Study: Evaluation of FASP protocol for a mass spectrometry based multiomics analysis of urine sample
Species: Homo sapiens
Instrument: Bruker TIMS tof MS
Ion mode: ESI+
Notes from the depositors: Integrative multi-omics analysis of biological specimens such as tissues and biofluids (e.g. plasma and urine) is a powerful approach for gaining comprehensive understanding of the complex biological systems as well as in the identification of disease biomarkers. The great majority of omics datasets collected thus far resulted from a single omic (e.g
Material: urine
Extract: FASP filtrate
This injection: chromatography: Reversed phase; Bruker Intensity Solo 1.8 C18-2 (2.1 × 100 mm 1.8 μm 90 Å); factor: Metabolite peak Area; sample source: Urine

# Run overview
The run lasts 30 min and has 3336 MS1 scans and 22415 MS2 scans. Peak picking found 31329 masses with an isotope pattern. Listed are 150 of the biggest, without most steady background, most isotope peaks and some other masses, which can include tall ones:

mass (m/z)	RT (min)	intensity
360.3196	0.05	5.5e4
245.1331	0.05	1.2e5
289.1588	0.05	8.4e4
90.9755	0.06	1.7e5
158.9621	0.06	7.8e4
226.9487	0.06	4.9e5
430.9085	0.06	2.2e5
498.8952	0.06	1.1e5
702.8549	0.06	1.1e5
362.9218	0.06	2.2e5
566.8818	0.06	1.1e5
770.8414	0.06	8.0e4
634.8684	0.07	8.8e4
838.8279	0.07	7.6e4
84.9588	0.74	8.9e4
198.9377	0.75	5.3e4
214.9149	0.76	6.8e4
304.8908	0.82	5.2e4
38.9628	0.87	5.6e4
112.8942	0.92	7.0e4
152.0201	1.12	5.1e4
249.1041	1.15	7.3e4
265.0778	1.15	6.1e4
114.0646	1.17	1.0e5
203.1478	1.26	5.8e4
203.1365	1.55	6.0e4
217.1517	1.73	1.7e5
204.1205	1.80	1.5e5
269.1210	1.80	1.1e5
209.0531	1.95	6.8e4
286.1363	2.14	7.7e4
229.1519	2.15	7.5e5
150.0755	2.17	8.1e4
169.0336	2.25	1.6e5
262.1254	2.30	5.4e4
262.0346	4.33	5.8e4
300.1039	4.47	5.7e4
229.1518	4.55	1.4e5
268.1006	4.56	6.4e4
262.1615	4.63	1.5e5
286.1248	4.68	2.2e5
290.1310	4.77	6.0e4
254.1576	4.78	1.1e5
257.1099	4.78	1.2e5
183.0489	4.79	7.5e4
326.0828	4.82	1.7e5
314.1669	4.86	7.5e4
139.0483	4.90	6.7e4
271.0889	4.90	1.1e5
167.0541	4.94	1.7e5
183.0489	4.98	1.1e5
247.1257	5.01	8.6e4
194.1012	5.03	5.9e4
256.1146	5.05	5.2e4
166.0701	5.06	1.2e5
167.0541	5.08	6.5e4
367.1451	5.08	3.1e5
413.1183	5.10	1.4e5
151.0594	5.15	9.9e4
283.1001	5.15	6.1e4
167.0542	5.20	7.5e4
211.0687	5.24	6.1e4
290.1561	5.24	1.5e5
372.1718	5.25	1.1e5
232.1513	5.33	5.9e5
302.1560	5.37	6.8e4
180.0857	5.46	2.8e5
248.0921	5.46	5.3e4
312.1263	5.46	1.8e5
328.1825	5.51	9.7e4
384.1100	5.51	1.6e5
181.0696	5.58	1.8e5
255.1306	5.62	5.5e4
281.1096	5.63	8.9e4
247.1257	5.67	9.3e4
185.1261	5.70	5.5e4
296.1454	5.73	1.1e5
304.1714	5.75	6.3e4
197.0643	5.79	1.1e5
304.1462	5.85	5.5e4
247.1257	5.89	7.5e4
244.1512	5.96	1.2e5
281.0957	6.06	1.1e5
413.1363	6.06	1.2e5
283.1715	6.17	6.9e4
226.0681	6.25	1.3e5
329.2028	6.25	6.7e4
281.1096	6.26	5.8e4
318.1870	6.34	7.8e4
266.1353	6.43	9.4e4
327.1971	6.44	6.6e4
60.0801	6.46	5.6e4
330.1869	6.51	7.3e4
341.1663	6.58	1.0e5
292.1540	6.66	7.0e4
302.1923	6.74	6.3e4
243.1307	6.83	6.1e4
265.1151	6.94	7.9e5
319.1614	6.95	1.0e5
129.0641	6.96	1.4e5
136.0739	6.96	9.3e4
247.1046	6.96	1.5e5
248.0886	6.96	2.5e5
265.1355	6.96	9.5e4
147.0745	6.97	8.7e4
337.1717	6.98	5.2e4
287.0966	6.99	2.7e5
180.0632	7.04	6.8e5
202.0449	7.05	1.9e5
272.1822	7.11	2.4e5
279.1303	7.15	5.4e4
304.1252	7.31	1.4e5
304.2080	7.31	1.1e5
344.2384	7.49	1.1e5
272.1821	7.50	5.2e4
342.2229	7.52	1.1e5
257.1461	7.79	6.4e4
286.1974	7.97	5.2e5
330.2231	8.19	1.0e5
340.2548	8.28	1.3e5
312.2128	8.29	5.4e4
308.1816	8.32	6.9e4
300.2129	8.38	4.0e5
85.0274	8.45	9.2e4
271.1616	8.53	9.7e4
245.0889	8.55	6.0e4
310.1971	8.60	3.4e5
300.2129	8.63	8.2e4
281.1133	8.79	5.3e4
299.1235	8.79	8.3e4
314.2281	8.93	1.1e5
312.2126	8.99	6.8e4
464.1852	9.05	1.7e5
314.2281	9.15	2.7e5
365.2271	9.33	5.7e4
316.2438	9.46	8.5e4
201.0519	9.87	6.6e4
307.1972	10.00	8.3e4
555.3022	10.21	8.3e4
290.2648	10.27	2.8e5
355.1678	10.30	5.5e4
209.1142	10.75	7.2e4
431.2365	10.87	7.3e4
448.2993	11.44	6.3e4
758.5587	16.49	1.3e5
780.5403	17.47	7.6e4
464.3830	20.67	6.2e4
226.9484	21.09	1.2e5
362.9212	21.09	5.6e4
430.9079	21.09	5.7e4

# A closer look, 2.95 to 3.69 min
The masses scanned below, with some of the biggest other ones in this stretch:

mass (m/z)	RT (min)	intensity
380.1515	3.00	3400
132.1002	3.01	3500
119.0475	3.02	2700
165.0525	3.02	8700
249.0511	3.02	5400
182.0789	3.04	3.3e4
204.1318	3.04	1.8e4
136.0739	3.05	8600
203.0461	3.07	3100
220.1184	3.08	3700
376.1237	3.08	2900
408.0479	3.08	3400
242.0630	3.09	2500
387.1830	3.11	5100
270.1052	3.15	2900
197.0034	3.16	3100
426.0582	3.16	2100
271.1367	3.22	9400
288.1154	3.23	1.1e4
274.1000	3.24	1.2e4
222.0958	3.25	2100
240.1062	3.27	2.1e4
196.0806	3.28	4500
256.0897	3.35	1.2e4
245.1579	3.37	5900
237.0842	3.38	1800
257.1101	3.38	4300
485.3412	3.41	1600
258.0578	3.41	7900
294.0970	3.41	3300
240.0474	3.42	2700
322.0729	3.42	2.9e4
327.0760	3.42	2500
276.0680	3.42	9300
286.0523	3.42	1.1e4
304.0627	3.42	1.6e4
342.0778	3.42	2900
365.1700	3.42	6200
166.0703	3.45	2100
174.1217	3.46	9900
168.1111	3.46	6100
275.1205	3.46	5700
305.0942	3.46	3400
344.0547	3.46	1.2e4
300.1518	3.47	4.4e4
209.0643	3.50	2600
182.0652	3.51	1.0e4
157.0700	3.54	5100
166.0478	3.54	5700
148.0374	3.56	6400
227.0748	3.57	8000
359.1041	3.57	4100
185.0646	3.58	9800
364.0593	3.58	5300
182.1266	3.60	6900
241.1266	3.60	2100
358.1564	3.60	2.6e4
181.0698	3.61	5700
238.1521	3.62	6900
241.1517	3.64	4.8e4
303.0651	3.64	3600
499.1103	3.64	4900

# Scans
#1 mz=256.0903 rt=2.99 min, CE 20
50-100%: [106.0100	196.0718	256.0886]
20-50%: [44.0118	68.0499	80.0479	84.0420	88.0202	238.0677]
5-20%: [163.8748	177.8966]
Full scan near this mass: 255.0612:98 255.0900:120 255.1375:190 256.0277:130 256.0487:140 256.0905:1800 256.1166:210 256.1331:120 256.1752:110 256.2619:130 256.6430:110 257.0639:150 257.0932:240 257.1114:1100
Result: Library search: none. Formula: undetermined. Neutral losses: C2H4O2 to 196.0718. Fragments with one fitting formula: 68.0499 C4H6N+.

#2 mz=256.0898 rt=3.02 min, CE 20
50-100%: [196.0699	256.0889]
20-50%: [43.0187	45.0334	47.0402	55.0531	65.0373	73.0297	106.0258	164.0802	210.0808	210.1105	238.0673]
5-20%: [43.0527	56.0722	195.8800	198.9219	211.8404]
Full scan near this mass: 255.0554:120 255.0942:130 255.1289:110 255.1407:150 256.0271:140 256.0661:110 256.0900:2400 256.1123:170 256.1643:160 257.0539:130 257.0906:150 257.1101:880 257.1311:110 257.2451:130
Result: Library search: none. Formula: undetermined. Neutral losses: C2H4O2 to 196.0699. Fragments with one fitting formula: 73.0297 C3H5O2+, 55.0531 C4H7+, 45.0334 C2H5O+, 43.0527 C3H7+, 43.0187 C2H3O+.

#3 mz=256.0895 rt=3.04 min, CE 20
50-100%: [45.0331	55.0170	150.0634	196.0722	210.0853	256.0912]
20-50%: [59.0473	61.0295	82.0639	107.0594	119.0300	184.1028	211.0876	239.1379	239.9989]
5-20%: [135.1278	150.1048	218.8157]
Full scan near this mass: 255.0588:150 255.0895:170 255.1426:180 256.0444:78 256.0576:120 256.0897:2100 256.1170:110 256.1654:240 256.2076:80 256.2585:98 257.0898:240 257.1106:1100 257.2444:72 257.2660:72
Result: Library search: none. Candidate ion formulas, none certain: C10H14N3O5+, score 0.30. Neutral losses: CH2O2 to 210.0853. Fragments with one fitting formula: 61.0295 C2H5O2+, 59.0473 C3H7O+, 55.0170 C3H3O+, 45.0331 C2H5O+.

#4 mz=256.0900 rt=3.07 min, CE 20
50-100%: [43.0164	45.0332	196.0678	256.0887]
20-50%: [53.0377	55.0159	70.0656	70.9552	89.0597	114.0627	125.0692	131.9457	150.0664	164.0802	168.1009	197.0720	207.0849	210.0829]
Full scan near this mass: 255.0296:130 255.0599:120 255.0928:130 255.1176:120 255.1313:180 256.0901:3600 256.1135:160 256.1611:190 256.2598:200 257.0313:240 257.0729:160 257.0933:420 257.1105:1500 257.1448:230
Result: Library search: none. Formula: undetermined. Neutral losses: CH2O2 to 210.0829, C2H4O2 to 196.0678. Fragments with one fitting formula: 89.0597 C4H9O2+, 70.0656 C4H8N+, 55.0159 C3H3O+, 45.0332 C2H5O+, 43.0164 C2H3O+. Commonly read as 89.0597 (polyethylene glycol unit), 70.0656 (proline immonium), though other structures fit.

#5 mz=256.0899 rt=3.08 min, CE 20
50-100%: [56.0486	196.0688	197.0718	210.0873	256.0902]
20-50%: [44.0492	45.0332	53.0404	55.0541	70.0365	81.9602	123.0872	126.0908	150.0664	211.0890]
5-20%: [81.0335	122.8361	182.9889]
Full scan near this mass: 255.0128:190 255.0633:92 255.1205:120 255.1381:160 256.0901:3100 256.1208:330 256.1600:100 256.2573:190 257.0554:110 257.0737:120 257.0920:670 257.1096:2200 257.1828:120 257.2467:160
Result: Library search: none. Formula: undetermined. Neutral losses: C2H4O2 to 196.0688. Fragments with one fitting formula: 56.0486 C3H6N+, 55.0541 C4H7+, 45.0332 C2H5O+, 44.0492 C2H6N+.

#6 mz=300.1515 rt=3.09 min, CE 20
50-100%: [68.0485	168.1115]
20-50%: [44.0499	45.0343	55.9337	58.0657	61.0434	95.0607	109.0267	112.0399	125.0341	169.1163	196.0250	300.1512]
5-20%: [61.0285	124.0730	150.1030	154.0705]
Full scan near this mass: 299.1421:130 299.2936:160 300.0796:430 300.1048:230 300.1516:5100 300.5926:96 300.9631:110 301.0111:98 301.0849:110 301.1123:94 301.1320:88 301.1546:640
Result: Ion C13H22N3O5+, likely [M+H]+ of C13H21N3O5; structure open. This scan alone may not settle the call.
Assigned peaks: 44.0499 C2H6N+ | 45.0343 C2H5O+ | 58.0657 C3H8N+ | 61.0285 C2H5O2+ | 68.0485 C4H6N+ | 95.0607 C5H7N2+ | 112.0399 C5H6NO2+ (C8H16N2O3 lost) | 125.0341 C5H5N2O2+ (C8H17NO3 lost) | 154.0705 C4H12NO5+ (C9H10N2 lost) | 168.1115 C8H14N3O+ (C5H8O4 lost) | 300.1512 C13H22N3O5+ precursor
Ranked candidates for C13H21N3O5 [M+H]+: 30% CCC(=O)NCCc1cn(C2OC(CO)C(O)C2O)cn1 | 70% other

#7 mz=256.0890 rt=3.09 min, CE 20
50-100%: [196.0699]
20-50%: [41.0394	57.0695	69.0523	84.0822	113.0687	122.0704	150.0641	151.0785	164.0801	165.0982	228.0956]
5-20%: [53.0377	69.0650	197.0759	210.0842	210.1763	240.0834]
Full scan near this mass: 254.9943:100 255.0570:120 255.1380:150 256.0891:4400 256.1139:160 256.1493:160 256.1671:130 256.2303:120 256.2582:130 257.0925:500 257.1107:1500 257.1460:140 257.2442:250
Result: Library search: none. Candidate ion formulas, none certain: C10H14N3O5+, score 0.25. Neutral losses: CO to 228.0956, CH2O2 to 210.0842, C2H4O2 to 196.0699. Fragments with one fitting formula: 84.0822 C5H10N+, 41.0394 C3H5+. Commonly read as 84.0822 (lysine or pipecolate immonium), though other structures fit.

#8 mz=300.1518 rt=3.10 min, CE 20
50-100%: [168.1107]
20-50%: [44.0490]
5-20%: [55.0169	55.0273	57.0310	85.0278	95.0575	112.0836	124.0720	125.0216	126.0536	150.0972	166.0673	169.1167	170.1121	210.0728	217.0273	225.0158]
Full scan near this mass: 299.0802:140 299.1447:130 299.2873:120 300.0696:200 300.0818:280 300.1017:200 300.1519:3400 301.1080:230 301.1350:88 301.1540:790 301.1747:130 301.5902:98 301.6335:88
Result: Ion C13H22N3O5+, likely [M+H]+ of C13H21N3O5; structure open.
Assigned peaks: 44.0490 C2H6N+ | 55.0169 C3H3O+ | 55.0273 C2H3N2+ | 85.0278 C4H5O2+ | 125.0216 C6H5O3+ (C7H17N3O2 lost) | 126.0536 C6H8NO2+ (C7H14N2O3 lost) | 168.1107 C8H14N3O+ (C5H8O4 lost) | 210.0728 C10H12NO4+ (C3H10N2O lost)
Ranked candidates for C13H21N3O5 [M+H]+: 41% CCC(=O)NCCc1cn(C2OC(CO)C(O)C2O)cn1 | 59% other

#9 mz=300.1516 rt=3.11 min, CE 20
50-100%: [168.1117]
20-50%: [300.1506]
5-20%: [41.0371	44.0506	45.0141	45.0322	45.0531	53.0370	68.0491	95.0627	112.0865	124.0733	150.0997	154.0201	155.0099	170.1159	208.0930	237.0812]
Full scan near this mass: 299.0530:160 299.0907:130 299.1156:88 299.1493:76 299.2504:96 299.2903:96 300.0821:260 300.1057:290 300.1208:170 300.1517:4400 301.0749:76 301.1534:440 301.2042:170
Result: Ion C13H22N3O5+, likely [M+H]+ of C13H21N3O5; structure open.
Assigned peaks: 41.0371 C3H5+ | 44.0506 C2H6N+ | 45.0322 C2H5O+ | 53.0370 C4H5+ | 68.0491 C4H6N+ | 112.0865 C5H10N3+ (C8H12O5 lost) | 124.0733 C7H10NO+ (C6H12N2O4 lost) | 155.0099 C5H3N2O4+ (C8H19NO lost) | 168.1117 C8H14N3O+ (C5H8O4 lost) | 208.0930 C6H14N3O5+ (C7H8 lost) | 300.1506 C13H22N3O5+ precursor
Ranked candidates for C13H21N3O5 [M+H]+: 41% CCC(=O)NCCc1cn(C2OC(CO)C(O)C2O)cn1 | 59% other

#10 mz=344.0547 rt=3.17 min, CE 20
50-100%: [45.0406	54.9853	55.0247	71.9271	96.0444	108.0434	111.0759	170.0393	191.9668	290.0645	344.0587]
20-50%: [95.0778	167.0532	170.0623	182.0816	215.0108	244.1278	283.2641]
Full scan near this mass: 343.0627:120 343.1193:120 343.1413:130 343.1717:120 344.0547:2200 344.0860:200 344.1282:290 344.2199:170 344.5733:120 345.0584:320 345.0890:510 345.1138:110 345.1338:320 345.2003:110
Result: Ion C11H15NNaO10+, likely [M+Na]+ of C11H15NO10; structure open. Likely class: Carboxylic acids and derivatives. This ion alone may not settle the call.
Assigned peaks: 96.0444 C5H6NO+ | 108.0434 C6H6NO+ | 111.0759 C5H12NaO+ | 167.0532 C5H11O6+ (C6H4NNaO4 lost) | 182.0816 C9H12NO3+ (C2H3NaO7 lost) | 344.0587 C11H15NNaO10+ precursor

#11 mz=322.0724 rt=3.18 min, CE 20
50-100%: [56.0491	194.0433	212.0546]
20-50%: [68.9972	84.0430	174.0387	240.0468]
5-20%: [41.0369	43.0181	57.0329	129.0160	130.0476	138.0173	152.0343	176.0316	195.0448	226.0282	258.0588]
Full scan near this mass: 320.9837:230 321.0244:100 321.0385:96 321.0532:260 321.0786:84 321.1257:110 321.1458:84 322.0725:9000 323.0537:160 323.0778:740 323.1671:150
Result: Comes out with scan 10, and the two masses fit one molecule, C11H15NO10, as [M+Na]+ there and [M+H]+ here. The ion is then C11H16NO10+.
Assigned peaks: 41.0369 C3H5+ | 43.0181 C2H3O+ | 56.0491 C3H6N+ | 57.0329 C3H5O+ | 68.9972 C3HO2+ | 84.0430 C4H6NO+ | 129.0160 C5H5O4+ (C6H11NO6 lost) | 130.0476 C5H8NO3+ (C6H8O7 lost) | 138.0173 C6H4NO3+ (C5H12O7 lost) | 152.0343 C7H6NO3+ (C4H10O7 lost) | 174.0387 C6H8NO5+ (C5H8O5 lost) | 176.0316 C9H6NO3+ | 194.0433 C9H8NO4+ | 212.0546 C9H10NO5+ (C2H6O5 lost) | 258.0588 C10H12NO7+ (CH2O2 + H2O lost)
Ranked candidates for C11H15NO10 [M+H]+: 10% O=C(O)CCC(NC(=O)CC(O)(CC(=O)O)C(=O)O)C(=O)O | 7% O=C(O)CCC(NC(=O)C(O)(CC(=O)O)CC(=O)O)C(=O)O | 83% other

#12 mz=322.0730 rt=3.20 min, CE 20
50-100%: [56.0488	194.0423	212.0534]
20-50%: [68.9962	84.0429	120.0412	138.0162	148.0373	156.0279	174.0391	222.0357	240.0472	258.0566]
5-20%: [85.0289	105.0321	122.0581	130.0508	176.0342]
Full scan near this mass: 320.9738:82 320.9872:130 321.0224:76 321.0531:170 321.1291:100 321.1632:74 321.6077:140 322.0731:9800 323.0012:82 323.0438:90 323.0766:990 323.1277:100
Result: Elutes with scan 10, and the two masses fit one molecule, C11H15NO10, as [M+Na]+ there and [M+H]+ here. The ion is then C11H16NO10+.
Assigned peaks: 56.0488 C3H6N+ | 68.9962 C3HO2+ | 84.0429 C4H6NO+ | 85.0289 C4H5O2+ | 105.0321 C7H5O+ | 122.0581 C7H8NO+ | 130.0508 C5H8NO3+ (C6H8O7 lost) | 138.0162 C6H4NO3+ (C5H12O7 lost) | 148.0373 C8H6NO2+ | 156.0279 C6H6NO4+ (C5H10O6 lost) | 174.0391 C6H8NO5+ (C5H8O5 lost) | 176.0342 C9H6NO3+ | 194.0423 C9H8NO4+ | 212.0534 C9H10NO5+ (C2H6O5 lost) | 240.0472 C10H10NO6+
Ranked candidates for C11H15NO10 [M+H]+: 10% O=C(O)CCC(NC(=O)CC(O)(CC(=O)O)C(=O)O)C(=O)O | 7% O=C(O)CCC(NC(=O)C(O)(CC(=O)O)CC(=O)O)C(=O)O | 83% other

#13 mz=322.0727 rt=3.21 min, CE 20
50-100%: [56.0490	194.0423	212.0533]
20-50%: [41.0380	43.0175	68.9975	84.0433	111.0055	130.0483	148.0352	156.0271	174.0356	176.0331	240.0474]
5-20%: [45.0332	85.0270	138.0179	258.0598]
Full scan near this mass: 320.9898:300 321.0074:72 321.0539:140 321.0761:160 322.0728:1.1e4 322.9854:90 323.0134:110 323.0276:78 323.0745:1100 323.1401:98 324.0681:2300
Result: Appears at about the same time as scan 10, and together they fit one molecule, C11H15NO10, as [M+Na]+ there and [M+H]+ here. The ion is then C11H16NO10+.
Assigned peaks: 41.0380 C3H5+ | 43.0175 C2H3O+ | 45.0332 C2H5O+ | 56.0490 C3H6N+ | 68.9975 C3HO2+ | 84.0433 C4H6NO+ | 85.0270 C4H5O2+ | 111.0055 C5H3O3+ | 130.0483 C5H8NO3+ (C6H8O7 lost) | 138.0179 C6H4NO3+ (C5H12O7 lost) | 156.0271 C6H6NO4+ (C5H10O6 lost) | 176.0331 C9H6NO3+ | 194.0423 C9H8NO4+ | 212.0533 C9H10NO5+ (C2H6O5 lost) | 240.0474 C10H10NO6+ | 258.0598 C10H12NO7+ (CH2O2 + H2O lost)
Ranked candidates for C11H15NO10 [M+H]+: 10% O=C(O)CCC(NC(=O)CC(O)(CC(=O)O)C(=O)O)C(=O)O | 7% O=C(O)CCC(NC(=O)C(O)(CC(=O)O)CC(=O)O)C(=O)O | 83% other

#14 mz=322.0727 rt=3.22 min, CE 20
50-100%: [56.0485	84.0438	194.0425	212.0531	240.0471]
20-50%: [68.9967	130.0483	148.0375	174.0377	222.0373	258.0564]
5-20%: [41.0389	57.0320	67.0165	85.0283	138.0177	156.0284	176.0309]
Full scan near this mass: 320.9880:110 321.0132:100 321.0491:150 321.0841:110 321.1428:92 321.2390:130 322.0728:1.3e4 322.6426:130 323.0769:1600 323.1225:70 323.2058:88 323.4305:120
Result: Appears at about the same time as scan 10, and together they fit one molecule, C11H15NO10, as [M+Na]+ there and [M+H]+ here. So this ion is probably C11H16NO10+.
Assigned peaks: 41.0389 C3H5+ | 56.0485 C3H6N+ | 57.0320 C3H5O+ | 67.0165 C4H3O+ | 68.9967 C3HO2+ | 84.0438 C4H6NO+ | 85.0283 C4H5O2+ | 130.0483 C5H8NO3+ (C6H8O7 lost) | 138.0177 C6H4NO3+ (C5H12O7 lost) | 148.0375 C8H6NO2+ | 156.0284 C6H6NO4+ (C5H10O6 lost) | 174.0377 C6H8NO5+ (C5H8O5 lost) | 194.0425 C9H8NO4+ | 212.0531 C9H10NO5+ (C2H6O5 lost) | 222.0373 C10H8NO5+ | 240.0471 C10H10NO6+
Ranked candidates for C11H15NO10 [M+H]+: 10% O=C(O)CCC(NC(=O)CC(O)(CC(=O)O)C(=O)O)C(=O)O | 7% O=C(O)CCC(NC(=O)C(O)(CC(=O)O)CC(=O)O)C(=O)O | 83% other

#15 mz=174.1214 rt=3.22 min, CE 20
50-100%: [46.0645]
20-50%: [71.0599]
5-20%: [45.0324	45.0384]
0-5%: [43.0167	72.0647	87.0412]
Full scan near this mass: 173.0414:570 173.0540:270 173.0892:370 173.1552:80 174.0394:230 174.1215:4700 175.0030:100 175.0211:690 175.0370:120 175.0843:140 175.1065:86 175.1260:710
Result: Ion C7H16N3O2+, likely [M+H]+ of C7H15N3O2; structure open. Likely class: Carboxylic acids and derivatives.
Assigned peaks: 43.0167 C2H3O+ (C5H13N3O lost) | 45.0324 C2H5O+ (C5H11N3O lost) | 46.0645 C2H8N+ (C5H8N2O2 lost) | 71.0599 C3H7N2+ (C4H9NO2 lost)
Ranked candidates for C7H15N3O2 [M+H]+: 45% 4-[[amino(dimethylamino)methylidene]amino]butanoic acid, CN(C)C(N)=NCCCC(=O)O | 55% other

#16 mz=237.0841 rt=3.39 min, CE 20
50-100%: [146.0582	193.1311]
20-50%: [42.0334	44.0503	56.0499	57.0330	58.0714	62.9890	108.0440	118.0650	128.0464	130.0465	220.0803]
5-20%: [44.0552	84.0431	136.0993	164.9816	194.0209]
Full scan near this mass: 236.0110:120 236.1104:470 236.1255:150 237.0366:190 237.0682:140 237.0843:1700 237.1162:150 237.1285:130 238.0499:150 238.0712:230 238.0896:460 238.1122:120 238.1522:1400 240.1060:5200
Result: Best ion formula, uncertain: C11H13N2O4+. This scan alone may not settle the call.
Assigned peaks: 42.0334 C2H4N+ (C9H9NO4 lost) | 44.0503 C2H6N+ (C9H7NO4 lost) | 56.0499 C3H6N+ (C8H7NO4 lost) | 57.0330 C3H5O+ (C8H8N2O3 lost) | 84.0431 C4H6NO+ (C7H7NO3 lost) | 108.0440 C6H6NO+ (C5H7NO3 lost) | 118.0650 C8H8N+ (C3H5NO4 lost) | 146.0582 C9H8NO+ (C2H5NO3 lost)
Ranked candidates for C11H12N2O4 [M+H]+: 11% Formylkynurenine, NC(CC(=O)c1ccccc1NC=O)C(=O)O | 89% other

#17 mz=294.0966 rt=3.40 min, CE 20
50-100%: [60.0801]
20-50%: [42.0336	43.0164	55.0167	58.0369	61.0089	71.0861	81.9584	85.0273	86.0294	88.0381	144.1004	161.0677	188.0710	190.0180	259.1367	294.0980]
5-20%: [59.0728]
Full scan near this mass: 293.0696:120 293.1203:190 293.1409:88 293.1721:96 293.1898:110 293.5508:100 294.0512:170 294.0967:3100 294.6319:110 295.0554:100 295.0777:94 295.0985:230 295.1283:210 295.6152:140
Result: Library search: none. Formula: undetermined. Fragments with one fitting formula: 88.0381 C3H6NO2+, 71.0861 C5H11+, 60.0801 C3H10N+, 55.0167 C3H3O+, 43.0164 C2H3O+, 42.0336 C2H4N+.

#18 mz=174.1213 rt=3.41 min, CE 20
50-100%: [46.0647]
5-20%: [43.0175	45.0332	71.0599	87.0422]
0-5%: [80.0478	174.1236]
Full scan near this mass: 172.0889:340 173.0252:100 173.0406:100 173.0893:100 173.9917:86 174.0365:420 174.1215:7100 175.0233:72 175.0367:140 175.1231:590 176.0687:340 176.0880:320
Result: Ion C7H16N3O2+, likely [M+H]+ of C7H15N3O2; structure open. Likely class: Carboxylic acids and derivatives.
Assigned peaks: 43.0175 C2H3O+ (C5H13N3O lost) | 45.0332 C2H5O+ (C5H11N3O lost) | 46.0647 C2H8N+ (C5H8N2O2 lost) | 71.0599 C3H7N2+ (C4H9NO2 lost) | 174.1236 C7H16N3O2+ precursor
Ranked candidates for C7H15N3O2 [M+H]+: 45% 4-[[amino(dimethylamino)methylidene]amino]butanoic acid, CN(C)C(N)=NCCCC(=O)O | 55% other

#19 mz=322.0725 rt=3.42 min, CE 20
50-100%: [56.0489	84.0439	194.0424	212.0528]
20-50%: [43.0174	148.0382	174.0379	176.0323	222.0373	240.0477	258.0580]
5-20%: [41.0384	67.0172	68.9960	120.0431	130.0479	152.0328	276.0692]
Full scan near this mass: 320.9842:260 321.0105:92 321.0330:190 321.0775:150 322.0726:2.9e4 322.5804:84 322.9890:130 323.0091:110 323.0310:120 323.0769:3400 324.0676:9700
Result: This mass peaks at the same time as that of scan 10, and together they fit one molecule, C11H15NO10, as [M+Na]+ there and [M+H]+ here. So this ion is probably C11H16NO10+.
Assigned peaks: 41.0384 C3H5+ | 43.0174 C2H3O+ | 56.0489 C3H6N+ | 67.0172 C4H3O+ | 68.9960 C3HO2+ | 84.0439 C4H6NO+ | 120.0431 C7H6NO+ | 130.0479 C5H8NO3+ (C6H8O7 lost) | 148.0382 C8H6NO2+ | 152.0328 C7H6NO3+ (C4H10O7 lost) | 174.0379 C6H8NO5+ (C5H8O5 lost) | 176.0323 C9H6NO3+ | 194.0424 C9H8NO4+ | 212.0528 C9H10NO5+ (C2H6O5 lost) | 222.0373 C10H8NO5+ | 240.0477 C10H10NO6+ | 258.0580 C10H12NO7+ (CH2O2 + H2O lost) | 276.0692 C10H14NO8+ (CH2O2 lost)
Ranked candidates for C11H15NO10 [M+H]+: 10% O=C(O)CCC(NC(=O)CC(O)(CC(=O)O)C(=O)O)C(=O)O | 7% O=C(O)CCC(NC(=O)C(O)(CC(=O)O)CC(=O)O)C(=O)O | 83% other

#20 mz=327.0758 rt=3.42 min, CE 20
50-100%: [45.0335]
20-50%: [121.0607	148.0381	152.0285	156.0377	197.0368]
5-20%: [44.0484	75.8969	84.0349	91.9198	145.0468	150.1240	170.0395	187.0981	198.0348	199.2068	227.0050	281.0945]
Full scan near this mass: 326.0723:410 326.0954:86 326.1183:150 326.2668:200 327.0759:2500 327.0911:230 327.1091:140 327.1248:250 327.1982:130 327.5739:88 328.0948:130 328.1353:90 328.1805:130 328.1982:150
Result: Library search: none. Formula: undetermined. Neutral losses: C5H7NO3 to 198.0348. Fragments with one fitting formula: 45.0335 C2H5O+, 44.0484 C2H6N+.

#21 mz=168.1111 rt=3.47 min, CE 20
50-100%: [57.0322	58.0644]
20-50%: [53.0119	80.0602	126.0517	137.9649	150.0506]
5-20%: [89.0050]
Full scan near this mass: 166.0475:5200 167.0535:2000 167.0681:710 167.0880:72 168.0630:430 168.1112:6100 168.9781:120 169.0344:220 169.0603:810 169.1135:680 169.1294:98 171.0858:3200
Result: This mass peaks at the same time as that of scan 6, which has this ion among its fragments, so it may be a piece broken off in the ion source. From this scan alone: Best ion formula, uncertain: C8H14N3O+. This scan alone may not settle the call.
Assigned peaks: 53.0119 C2HN2+ (C6H13NO lost) | 57.0322 C3H5O+ (C5H9N3 lost) | 58.0644 C3H8N+ (C5H6N2O lost)

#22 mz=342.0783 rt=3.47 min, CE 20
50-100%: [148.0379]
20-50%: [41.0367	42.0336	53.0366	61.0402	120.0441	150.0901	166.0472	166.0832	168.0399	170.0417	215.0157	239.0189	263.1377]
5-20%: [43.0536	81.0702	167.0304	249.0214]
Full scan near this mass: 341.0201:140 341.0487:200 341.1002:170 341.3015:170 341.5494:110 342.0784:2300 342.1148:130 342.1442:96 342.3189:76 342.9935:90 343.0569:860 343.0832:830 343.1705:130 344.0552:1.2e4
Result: Best ion formula, uncertain: C14H16NO9+. This scan alone may not settle the call.
Assigned peaks: 41.0367 C3H5+ | 42.0336 C2H4N+ | 43.0536 C3H7+ | 53.0366 C4H5+ | 81.0702 C6H9+ | 120.0441 C7H6NO+ | 148.0379 C8H6NO2+ (C6H10O7 lost) | 150.0901 C9H12NO+ (C5H4O8 lost) | 215.0157 C8H7O7+ (C6H9NO2 lost) | 239.0189 C10H7O7+ (C4H9NO2 lost) | 249.0214 C8H9O9+ (C6H7N lost)

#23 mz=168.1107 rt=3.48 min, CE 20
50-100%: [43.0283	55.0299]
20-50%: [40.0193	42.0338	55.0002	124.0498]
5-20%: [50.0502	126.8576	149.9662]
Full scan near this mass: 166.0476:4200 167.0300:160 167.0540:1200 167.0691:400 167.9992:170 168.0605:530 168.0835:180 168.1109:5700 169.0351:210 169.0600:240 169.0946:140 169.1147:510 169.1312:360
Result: This mass peaks at the same time as that of scan 6, which has this ion among its fragments, so it may be a piece broken off in the ion source. From this scan alone: Best ion formula, uncertain: C8H14N3O+. This scan alone may not settle the call.
Assigned peaks: 40.0193 C2H2N+ (C6H12N2O lost) | 42.0338 C2H4N+ (C6H10N2O lost) | 55.0299 C2H3N2+ (C6H11NO lost) | 124.0498 C5H6N3O+ (C3H8 lost)

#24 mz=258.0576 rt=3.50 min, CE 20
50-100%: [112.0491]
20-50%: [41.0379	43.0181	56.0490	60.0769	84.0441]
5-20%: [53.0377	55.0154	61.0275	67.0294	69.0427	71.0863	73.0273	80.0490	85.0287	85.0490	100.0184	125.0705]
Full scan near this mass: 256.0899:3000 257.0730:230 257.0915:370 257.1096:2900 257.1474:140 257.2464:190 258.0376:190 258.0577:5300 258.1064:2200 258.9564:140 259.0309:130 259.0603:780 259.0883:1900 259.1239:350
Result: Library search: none. Formula: undetermined. Fragments with one fitting formula: 85.0287 C4H5O2+, 73.0273 C3H5O2+, 71.0863 C5H11+, 69.0427 C3H5N2+, 67.0294 C3H3N2+, 61.0275 C2H5O2+, 56.0490 C3H6N+, 43.0181 C2H3O+, 41.0379 C3H5+.

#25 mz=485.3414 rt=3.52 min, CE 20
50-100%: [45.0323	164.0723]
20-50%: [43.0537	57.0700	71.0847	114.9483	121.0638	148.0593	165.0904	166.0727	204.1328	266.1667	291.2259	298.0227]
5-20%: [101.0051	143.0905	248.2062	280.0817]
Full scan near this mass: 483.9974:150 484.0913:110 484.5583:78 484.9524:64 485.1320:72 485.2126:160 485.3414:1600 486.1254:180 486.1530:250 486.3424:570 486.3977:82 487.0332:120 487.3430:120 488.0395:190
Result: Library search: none. Formula: undetermined. Fragments with one fitting formula: 71.0847 C5H11+, 57.0700 C4H9+, 45.0323 C2H5O+, 43.0537 C3H7+.

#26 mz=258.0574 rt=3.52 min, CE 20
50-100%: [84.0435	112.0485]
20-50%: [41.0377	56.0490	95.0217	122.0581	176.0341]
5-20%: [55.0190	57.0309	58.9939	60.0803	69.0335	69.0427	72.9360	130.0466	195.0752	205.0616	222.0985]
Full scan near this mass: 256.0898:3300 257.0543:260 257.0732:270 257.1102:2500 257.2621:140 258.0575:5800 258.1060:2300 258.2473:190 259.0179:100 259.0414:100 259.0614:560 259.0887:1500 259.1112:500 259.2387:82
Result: Best ion formula, uncertain: C10H12NO7+. May be an in-source fragment.

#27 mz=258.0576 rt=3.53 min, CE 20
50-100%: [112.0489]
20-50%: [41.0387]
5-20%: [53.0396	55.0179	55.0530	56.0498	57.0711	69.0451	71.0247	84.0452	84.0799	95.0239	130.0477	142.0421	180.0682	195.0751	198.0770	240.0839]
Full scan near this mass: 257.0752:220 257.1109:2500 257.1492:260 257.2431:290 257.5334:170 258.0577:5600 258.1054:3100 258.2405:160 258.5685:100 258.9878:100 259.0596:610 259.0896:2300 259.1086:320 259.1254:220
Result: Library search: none. Formula: undetermined. Fragments with one fitting formula: 84.0799 C5H10N+, 84.0452 C4H6NO+, 71.0247 C2H3N2O+, 69.0451 C3H5N2+, 57.0711 C4H9+, 56.0498 C3H6N+, 55.0530 C4H7+, 55.0179 C3H3O+, 53.0396 C4H5+, 41.0387 C3H5+. Commonly read as 84.0452 (glutamate or glutamine fragment), though other structures fit.

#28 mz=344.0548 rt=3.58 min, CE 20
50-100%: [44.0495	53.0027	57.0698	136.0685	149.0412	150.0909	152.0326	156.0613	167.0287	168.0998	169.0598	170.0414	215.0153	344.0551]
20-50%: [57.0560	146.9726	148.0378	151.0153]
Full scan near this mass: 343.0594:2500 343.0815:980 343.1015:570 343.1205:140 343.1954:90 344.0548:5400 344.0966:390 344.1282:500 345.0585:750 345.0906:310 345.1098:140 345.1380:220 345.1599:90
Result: Ion C11H15NNaO10+, likely [M+Na]+ of C11H15NO10; structure open. Likely class: Carboxylic acids and derivatives. This ion alone may not settle the call.
Assigned peaks: 44.0495 C2H6N+ | 53.0027 C3HO+ | 57.0698 C4H9+ | 156.0613 C5H11NNaO3+ (C6H4O7 lost) | 167.0287 C6H8NaO4+ (C5H7NO6 lost) | 169.0598 C10H10NaO+ (CH5NO9 lost) | 170.0414 C5H9NNaO4+ (C6H6O6 lost) | 215.0153 C6H8NaO7+ (C5H7NO3 lost) | 344.0551 C11H15NNaO10+ precursor

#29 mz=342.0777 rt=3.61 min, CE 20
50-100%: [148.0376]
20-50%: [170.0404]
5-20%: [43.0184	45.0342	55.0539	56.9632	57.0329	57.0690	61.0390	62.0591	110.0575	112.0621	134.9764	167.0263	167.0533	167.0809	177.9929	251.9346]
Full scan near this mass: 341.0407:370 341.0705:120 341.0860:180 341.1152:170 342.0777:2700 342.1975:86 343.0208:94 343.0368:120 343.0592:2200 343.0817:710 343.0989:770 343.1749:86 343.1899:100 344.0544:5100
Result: Best ion formula, uncertain: C14H16NO9+. This scan alone may not settle the call.
Assigned peaks: 43.0184 C2H3O+ | 45.0342 C2H5O+ | 55.0539 C4H7+ | 57.0329 C3H5O+ | 57.0690 C4H9+ | 62.0591 C2H8NO+ | 148.0376 C8H6NO2+ (C6H10O7 lost) | 167.0533 C5H11O6+ (C9H5NO3 lost)

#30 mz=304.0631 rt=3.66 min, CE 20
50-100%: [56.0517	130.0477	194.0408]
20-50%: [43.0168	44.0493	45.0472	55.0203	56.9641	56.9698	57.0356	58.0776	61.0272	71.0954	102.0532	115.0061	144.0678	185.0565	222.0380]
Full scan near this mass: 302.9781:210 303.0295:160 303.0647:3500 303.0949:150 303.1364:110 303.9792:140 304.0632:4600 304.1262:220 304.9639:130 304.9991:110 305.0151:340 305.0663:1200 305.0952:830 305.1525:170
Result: The ion is C11H14NO9+. This ion alone may not settle the call.

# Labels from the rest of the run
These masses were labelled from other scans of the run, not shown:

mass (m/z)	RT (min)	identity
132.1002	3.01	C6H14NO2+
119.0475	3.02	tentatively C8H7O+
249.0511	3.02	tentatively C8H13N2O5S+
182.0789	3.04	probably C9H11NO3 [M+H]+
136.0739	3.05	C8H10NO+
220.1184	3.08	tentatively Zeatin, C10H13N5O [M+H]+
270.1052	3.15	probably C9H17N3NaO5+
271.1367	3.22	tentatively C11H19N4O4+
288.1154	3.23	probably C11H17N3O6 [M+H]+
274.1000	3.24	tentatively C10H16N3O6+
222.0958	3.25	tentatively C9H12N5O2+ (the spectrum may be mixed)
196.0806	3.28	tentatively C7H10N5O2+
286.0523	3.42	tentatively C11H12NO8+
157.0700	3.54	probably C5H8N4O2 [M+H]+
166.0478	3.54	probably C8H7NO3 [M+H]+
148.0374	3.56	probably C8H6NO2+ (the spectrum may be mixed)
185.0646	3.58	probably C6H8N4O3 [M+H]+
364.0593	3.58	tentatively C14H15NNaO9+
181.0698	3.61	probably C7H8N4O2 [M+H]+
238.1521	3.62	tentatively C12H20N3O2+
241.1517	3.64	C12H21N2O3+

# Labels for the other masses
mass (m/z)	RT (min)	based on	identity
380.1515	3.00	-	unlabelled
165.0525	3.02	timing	probably [M+H-NH3]+ of the molecule that gives 182.0789 (C9H11NO3)
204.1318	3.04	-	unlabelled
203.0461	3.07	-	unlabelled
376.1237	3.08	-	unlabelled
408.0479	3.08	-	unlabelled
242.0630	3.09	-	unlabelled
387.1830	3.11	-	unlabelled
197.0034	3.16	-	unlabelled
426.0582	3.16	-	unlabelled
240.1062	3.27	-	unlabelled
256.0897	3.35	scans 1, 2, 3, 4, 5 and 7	unlabelled
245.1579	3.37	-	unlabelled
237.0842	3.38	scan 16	tentatively C11H13N2O4+
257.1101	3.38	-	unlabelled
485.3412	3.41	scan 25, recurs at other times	unlabelled (perhaps background, or a peak's tail)
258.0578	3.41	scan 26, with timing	C10H12NO7+, probably an in-source fragment of the molecule that gives 322.0729 (C11H15NO10)
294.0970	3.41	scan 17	unlabelled
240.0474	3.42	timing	probably an in-source fragment of the molecule that gives 322.0729 (C11H15NO10)
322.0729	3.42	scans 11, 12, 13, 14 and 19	probably C11H15NO10 [M+H]+
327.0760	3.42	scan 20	unlabelled
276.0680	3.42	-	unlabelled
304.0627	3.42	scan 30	probably C11H14NO9+
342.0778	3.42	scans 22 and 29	tentatively C14H16NO9+
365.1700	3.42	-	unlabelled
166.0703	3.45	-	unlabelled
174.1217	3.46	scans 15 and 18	probably C7H15N3O2 [M+H]+
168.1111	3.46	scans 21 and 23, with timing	C8H14N3O+, probably an in-source fragment of the molecule that gives 300.1518 (C13H21N3O5)
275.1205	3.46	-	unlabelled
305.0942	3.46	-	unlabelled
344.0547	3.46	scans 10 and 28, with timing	probably [M+Na]+ of the molecule that gives 322.0729 (C11H15NO10)
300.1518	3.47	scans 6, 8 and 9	probably C13H21N3O5 [M+H]+
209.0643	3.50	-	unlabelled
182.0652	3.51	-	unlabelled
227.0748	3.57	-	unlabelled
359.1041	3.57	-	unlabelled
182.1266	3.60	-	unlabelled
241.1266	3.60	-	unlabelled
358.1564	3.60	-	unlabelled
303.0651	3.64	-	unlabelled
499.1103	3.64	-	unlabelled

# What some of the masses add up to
- At 3.04 min, 2 masses probably come from one molecule, C9H11NO3: 182.0789 [M+H]+ and 165.0525 [M+H-NH3]+.
- At 3.42 min, 4 masses probably come from one molecule, C11H15NO10: 322.0729 [M+H]+, 344.0547 [M+Na]+, 240.0474 fragment and 258.0578 fragment.
- At 3.47 min, 2 masses probably come from one molecule, C13H21N3O5: 300.1518 [M+H]+ and 168.1111 fragment.